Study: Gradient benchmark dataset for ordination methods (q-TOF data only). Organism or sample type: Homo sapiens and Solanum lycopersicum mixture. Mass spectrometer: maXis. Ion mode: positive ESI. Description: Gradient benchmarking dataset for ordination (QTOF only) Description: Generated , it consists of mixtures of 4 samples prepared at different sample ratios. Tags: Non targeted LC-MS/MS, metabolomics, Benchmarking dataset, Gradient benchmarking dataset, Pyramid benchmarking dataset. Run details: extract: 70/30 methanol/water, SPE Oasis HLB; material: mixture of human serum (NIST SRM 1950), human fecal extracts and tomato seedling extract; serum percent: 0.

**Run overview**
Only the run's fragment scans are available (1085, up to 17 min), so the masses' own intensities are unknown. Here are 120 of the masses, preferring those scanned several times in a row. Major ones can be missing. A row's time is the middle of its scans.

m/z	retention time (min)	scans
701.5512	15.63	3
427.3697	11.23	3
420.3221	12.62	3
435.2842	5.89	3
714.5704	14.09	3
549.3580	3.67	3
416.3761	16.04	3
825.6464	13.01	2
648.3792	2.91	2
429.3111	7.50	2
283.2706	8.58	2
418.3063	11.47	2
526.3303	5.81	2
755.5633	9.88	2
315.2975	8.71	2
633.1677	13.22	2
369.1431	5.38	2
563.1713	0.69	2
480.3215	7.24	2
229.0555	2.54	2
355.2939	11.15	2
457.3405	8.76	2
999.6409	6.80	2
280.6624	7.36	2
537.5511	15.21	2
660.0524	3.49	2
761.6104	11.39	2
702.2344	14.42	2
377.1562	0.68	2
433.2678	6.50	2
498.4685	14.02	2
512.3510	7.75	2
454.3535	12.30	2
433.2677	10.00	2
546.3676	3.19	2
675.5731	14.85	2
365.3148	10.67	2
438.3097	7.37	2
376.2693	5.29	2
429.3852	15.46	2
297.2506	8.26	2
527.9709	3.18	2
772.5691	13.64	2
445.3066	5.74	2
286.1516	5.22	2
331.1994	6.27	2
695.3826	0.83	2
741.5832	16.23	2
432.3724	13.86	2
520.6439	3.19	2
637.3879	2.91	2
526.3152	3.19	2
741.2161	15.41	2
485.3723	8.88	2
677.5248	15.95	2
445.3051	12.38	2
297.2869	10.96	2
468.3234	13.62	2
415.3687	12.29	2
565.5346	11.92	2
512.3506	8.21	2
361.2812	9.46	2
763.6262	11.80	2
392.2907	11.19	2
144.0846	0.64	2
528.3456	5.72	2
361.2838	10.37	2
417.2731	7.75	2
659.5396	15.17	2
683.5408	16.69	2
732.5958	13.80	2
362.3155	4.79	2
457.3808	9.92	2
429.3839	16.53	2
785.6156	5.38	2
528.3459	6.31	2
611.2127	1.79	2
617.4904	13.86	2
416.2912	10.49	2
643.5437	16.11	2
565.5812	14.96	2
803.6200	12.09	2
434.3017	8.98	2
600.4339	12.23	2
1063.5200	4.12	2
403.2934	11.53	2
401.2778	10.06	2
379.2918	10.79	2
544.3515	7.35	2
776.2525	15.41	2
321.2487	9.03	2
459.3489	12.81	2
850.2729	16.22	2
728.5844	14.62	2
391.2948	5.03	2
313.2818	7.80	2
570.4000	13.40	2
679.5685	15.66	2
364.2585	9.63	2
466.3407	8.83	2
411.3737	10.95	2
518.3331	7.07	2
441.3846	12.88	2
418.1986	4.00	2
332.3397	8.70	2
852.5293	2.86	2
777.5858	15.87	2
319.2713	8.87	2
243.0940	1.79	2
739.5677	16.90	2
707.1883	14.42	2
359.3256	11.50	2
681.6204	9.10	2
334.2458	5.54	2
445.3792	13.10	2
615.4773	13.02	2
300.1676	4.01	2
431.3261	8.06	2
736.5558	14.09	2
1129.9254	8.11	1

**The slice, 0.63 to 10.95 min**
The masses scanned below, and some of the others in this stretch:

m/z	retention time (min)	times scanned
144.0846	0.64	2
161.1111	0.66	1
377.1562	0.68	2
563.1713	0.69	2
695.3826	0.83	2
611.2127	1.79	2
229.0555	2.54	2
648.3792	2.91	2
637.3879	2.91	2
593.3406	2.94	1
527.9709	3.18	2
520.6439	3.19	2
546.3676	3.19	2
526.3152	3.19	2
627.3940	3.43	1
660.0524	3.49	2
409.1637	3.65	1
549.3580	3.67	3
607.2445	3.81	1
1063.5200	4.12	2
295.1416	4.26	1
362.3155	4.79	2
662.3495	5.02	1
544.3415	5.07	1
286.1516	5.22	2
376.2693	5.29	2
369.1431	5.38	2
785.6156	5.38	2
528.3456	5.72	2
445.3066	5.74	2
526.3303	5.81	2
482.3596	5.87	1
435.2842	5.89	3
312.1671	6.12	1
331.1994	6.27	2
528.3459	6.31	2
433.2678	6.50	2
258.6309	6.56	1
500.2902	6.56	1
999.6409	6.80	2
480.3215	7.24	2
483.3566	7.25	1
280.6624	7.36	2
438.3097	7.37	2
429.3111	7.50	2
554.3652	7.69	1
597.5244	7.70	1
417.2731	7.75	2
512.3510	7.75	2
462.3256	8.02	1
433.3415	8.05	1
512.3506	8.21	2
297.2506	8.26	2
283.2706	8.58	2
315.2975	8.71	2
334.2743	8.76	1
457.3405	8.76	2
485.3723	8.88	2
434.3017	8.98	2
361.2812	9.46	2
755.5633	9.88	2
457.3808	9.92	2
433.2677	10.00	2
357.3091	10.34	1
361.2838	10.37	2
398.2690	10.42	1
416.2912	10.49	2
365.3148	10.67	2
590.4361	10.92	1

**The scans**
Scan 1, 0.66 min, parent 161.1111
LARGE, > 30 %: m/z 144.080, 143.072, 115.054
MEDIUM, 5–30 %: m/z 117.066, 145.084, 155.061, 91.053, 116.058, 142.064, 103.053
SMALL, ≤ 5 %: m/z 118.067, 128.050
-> Ion formula probably C7H17N2S+. Another ion of the same compound would help confirm this. Much of the strong signal is not assigned to this ion.

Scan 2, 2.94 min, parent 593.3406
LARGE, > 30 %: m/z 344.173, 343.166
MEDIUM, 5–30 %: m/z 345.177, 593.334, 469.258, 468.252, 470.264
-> C33H45N4O6+; most likely C33H44N4O6 as [M+H]+. No structure assigned.
Ranked candidates for C33H44N4O6 [M+H]+:
  CCC1=C(C)C(Cc2[nH]c(C=C3N=C(CC4NC(=O)C(C)C4CC)C(C)=C3CCC(=O)O)c(CCC(=O)O)c2C)NC1=O (in silico), p=0.16
  none of these, p=0.84
Peaks:
  593.334: C33H45N4O6+ precursor
  469.258: C28H37O6+ (C5H8N4 lost)

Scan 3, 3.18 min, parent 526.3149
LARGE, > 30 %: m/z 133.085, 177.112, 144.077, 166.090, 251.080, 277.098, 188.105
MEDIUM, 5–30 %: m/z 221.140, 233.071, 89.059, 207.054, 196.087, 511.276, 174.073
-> C29H45NNaO6+; most likely C29H45NO6 as [M+Na]+. No structure assigned. Likely class: Steroids and steroid derivatives. Another ion of the same compound would help confirm this.
Peaks:
  174.073: C5H13NNaO4+
  144.077: C8H11NNa+

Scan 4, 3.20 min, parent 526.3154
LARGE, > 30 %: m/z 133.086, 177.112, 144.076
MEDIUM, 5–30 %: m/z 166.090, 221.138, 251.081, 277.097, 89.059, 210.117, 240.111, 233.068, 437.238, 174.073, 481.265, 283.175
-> C29H45NNaO6+; most likely C29H45NO6 as [M+Na]+. No structure assigned. Another ion of the same compound would help confirm this.
Peaks:
  174.073: C5H13NNaO4+

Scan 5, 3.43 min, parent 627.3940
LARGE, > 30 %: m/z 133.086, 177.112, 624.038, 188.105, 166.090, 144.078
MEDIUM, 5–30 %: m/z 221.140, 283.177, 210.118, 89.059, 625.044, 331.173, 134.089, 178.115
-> Ion formula probably C30H59O13+. A better scan would help confirm this.
Ranked candidates for C30H58O13 [M+H]+:
  C1CCC(OCCOCCOCCOCCOCCOCCOCCOCCOCCOCCOC2CCCCO2)OC1, p=0.28
  none of these, p=0.72
Peaks:
  331.173: C16H27O7+
  283.177: C12H27O7+
  221.140: C10H21O5+
  177.112: C8H17O4+
  133.086: C6H13O3+
  89.059: C4H9O2+

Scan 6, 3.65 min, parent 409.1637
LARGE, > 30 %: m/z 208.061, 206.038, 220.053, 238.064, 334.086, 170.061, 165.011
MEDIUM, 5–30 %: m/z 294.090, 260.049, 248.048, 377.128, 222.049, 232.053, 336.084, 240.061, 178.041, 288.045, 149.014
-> Reads as metal adduct ion.

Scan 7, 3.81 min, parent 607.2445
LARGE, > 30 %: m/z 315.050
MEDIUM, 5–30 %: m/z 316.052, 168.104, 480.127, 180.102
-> Ion formula probably C36H35N2O7+. Another ion of the same compound would help confirm this.
Peaks:
  315.050: C16H11O7+
  180.102: C10H14NO2+

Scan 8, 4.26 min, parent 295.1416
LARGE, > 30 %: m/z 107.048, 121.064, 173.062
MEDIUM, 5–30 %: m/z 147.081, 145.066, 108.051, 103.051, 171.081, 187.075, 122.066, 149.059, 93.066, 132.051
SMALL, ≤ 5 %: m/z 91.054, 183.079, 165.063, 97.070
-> Ion formula probably C12H23O8+. Possibly formed in the source.
Peaks:
  149.059: C9H9O2+
  147.081: C10H11O+
  145.066: C10H9O+
  121.064: C8H9O+
  107.048: C7H7O+
  91.054: C7H7+

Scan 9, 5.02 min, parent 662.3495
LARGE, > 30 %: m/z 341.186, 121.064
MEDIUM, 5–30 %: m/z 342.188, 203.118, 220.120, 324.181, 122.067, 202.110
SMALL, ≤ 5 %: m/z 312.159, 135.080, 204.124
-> Ion formula probably C41H48N3O5+.
Peaks:
  324.181: C17H26NO5+
  203.118: C12H15N2O+
  135.080: C9H11O+
  121.064: C8H9O+

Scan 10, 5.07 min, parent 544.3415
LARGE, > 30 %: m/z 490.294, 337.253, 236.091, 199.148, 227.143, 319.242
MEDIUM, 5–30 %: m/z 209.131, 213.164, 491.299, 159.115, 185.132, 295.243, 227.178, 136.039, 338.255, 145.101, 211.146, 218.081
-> Tentatively the lipid LPC 20:4 (C28H50NO7P, [M+H]+). A better scan would help confirm this.
Peaks:
  490.294: C24H45NO7P+ (C4H6 lost)
  295.243: C22H31+
  236.091: C12H14NO4+
  227.178: C17H23+
  213.164: C16H21+
  199.148: C15H19+
  185.132: C14H17+
  145.101: C11H13+
  136.039: C7H6NO2+

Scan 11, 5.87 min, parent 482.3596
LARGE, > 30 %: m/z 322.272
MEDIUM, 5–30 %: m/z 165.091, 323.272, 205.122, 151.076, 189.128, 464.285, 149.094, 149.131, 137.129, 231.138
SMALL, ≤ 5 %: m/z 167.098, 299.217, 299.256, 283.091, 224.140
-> Ion formula C24H53NO6P+; adduct and structure open. A better scan would help confirm this.

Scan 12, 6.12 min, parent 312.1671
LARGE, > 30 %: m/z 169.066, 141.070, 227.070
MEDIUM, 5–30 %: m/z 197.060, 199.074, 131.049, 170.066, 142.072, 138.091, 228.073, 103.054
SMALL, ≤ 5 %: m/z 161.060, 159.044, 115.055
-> Ion formula probably C16H26NO3S+.
Peaks:
  169.066: C12H9O+
  161.060: C10H9O2+
  159.044: C10H7O2+
  141.070: C11H9+
  138.091: C8H12NO+ (C8H14O2S lost)
  131.049: C9H7O+
  115.055: C9H7+
  103.054: C8H7+

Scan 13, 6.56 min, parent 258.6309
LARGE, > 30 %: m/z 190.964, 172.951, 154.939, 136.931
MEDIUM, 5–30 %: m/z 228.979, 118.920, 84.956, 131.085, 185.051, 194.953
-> Reads as inorganic or metal-containing ion.

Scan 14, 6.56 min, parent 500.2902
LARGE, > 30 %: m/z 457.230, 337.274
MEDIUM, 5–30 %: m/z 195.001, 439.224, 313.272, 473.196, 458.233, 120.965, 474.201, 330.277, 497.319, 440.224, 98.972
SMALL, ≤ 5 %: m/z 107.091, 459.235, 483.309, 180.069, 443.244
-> Ion formula probably C22H45NO9P+. The selected precursor is its M+2 isotope peak.

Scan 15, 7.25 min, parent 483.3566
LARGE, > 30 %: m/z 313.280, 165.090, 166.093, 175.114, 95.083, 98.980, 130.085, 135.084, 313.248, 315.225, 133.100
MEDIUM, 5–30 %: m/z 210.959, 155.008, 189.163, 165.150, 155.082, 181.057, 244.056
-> Ion formula probably C23H52N2O6P+. Another ion of the same compound would help confirm this.

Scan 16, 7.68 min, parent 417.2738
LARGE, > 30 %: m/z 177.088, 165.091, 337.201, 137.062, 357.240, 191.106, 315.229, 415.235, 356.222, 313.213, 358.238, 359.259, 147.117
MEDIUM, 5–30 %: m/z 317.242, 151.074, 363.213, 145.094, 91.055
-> Ion formula probably C19H37N4O6+. This spectrum alone may not be enough to confirm it.
Peaks:
  357.240: C18H33N2O5+ (CH4N2O lost)
  317.242: C16H33N2O4+ (C3H4N2O2 lost)
  315.229: C16H31N2O4+ (C3H6N2O2 lost)
  313.213: C16H29N2O4+ (C3H8N2O2 lost)
  191.106: C12H15O2+
  177.088: C6H13N2O4+
  165.091: C10H13O2+
  147.117: C11H15+
  91.055: C7H7+

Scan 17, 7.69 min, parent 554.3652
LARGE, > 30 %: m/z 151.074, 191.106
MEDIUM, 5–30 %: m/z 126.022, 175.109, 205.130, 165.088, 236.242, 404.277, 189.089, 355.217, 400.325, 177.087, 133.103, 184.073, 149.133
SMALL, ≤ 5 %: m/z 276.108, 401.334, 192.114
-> Ion formula probably C30H53NO6P+. Another ion of the same compound would help confirm this.
Peaks:
  191.106: C12H15O2+
  189.089: C12H13O2+
  184.073: C5H15NO4P+
  151.074: C9H11O2+
  149.133: C11H17+
  133.103: C10H13+

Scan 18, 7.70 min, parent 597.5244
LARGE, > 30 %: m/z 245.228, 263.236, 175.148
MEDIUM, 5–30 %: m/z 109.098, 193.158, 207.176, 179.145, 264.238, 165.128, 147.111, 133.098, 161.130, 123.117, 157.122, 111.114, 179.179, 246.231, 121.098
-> Ion formula probably C40H69O3+.
Peaks:
  263.236: C18H31O+
  245.228: C18H29+
  207.176: C14H23O+
  193.158: C13H21O+
  179.179: C13H23+
  179.145: C12H19O+
  175.148: C13H19+
  165.128: C11H17O+
  157.122: C9H17O2+
  123.117: C9H15+

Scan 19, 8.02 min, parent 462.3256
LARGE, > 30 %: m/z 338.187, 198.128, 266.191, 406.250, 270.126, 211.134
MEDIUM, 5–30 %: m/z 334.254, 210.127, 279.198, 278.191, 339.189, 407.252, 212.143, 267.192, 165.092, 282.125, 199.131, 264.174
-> Ion formula probably C27H44NO5+. A better scan would help confirm this. Much of the strong signal is not assigned to this ion.

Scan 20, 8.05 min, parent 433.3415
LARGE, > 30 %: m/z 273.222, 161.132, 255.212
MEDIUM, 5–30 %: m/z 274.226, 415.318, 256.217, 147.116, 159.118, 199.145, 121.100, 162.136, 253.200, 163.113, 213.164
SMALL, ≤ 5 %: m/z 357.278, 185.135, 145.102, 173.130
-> Ion formula probably C29H46NaO+. Another ion of the same compound would help confirm this.
Peaks:
  255.212: C19H27+ (C10H19NaO lost)
  163.113: C11H15O+
  161.132: C12H17+
  159.118: C12H15+
  145.102: C11H13+

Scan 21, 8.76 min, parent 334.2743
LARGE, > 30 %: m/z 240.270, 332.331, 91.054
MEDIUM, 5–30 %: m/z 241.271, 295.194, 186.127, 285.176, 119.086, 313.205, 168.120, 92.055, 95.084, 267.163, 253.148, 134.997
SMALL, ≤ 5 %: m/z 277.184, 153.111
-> Ion formula probably C21H36NO2+.

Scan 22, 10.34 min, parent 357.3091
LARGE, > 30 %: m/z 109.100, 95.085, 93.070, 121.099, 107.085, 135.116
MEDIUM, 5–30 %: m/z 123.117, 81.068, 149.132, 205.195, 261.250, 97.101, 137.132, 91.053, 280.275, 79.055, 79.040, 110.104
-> Ion formula probably C20H41N2O3+. This spectrum alone may not be enough to confirm it.
Ranked candidates for C20H40N2O3 [M+H]+:
  carboxymethyl-dimethyl-[3-(tridecanoylamino)propyl]azanium, CCCCCCCCCCCCC(=O)NCCC[N+](C)(C)CC(=O)[O-], p=0.15
  2,5-diaminopentanoic acid pentadecanoic acid, CCCCCCCCCCCCCCC(=O)NC(CCCN)C(=O)O, p=0.10
  none of these, p=0.75
Peaks:
  261.250: C14H33N2O2+ (C6H8O lost)
  149.132: C11H17+
  137.132: C10H17+
  135.116: C10H15+
  123.117: C9H15+
  121.099: C9H13+
  109.100: C8H13+
  107.085: C8H11+
  97.101: C7H13+
  95.085: C7H11+
  93.070: C7H9+
  91.053: C7H7+
  81.068: C6H9+
  79.055: C6H7+
  79.040: C2H7O3+

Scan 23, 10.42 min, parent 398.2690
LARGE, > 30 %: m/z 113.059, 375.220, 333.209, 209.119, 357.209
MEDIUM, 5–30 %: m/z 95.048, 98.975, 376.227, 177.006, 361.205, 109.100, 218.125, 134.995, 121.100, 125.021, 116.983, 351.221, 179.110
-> Ion formula probably C23H37NNaO3+. Another ion of the same compound would help confirm this.
Peaks:
  125.021: C4H6NaO3+

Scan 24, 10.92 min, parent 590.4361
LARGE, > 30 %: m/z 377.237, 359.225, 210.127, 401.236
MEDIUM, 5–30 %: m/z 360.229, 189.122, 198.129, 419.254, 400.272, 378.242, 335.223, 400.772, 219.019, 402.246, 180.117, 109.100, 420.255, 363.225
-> Ion formula probably C33H61NNaO6+. Another ion of the same compound would help confirm this.

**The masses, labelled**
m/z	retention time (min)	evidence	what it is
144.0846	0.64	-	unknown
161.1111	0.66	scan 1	tentatively C7H17N2S+ (the spectrum may be mixed)
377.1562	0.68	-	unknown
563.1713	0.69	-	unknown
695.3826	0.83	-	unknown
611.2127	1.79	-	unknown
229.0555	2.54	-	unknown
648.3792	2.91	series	probably a PEG-type polymer or detergent, in a series with steps of C2H4O
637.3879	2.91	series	probably a PEG-type polymer or detergent, in a series with steps of C2H4O
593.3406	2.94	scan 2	probably C33H44N4O6 [M+H]+
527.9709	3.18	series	probably a PEG-type polymer or detergent, in a series with steps of C2H4O
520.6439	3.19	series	probably a PEG-type polymer or detergent, in a series with steps of C2H4O
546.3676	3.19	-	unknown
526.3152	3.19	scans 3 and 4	probably C29H45NO6 [M+Na]+, in a PEG-type series, so probably a contaminant
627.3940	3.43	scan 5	tentatively C30H59O13+
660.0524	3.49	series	probably a PEG-type polymer or detergent, in a series with steps of C2H4O
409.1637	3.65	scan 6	probably a metal adduct ion
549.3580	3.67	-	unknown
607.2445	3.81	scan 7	tentatively C36H35N2O7+
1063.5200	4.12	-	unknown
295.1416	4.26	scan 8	tentatively C12H23O8+
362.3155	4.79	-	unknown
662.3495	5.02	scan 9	tentatively C41H48N3O5+
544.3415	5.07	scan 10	tentatively LPC 20:4, C28H50NO7P [M+H]+
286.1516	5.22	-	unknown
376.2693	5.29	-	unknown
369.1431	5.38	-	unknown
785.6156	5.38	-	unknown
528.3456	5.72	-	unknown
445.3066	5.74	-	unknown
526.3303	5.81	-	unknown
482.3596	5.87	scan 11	probably C24H53NO6P+
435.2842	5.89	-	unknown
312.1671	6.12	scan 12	tentatively C16H26NO3S+
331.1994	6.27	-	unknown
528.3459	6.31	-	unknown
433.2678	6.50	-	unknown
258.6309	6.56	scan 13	probably an inorganic or metal-containing ion
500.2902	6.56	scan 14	perhaps an isotope peak of C22H45NO9P+
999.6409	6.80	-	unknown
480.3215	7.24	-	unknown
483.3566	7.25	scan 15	tentatively C23H52N2O6P+
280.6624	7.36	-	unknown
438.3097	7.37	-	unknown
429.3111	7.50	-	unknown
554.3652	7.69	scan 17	tentatively C30H53NO6P+
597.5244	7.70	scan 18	tentatively C40H69O3+
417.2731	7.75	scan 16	tentatively C19H37N4O6+
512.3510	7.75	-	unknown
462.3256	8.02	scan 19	tentatively C27H44NO5+ (the spectrum may be mixed)
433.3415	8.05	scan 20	tentatively C29H46NaO+
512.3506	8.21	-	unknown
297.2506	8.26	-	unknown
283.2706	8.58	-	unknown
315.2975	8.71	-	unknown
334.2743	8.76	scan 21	tentatively C21H36NO2+
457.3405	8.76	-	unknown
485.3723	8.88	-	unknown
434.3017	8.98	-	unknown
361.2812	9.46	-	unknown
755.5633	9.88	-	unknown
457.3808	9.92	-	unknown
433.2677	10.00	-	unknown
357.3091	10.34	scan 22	tentatively C20H41N2O3+
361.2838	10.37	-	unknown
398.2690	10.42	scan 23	tentatively C23H37NNaO3+
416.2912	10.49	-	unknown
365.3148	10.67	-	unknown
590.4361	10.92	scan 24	tentatively C33H61NNaO6+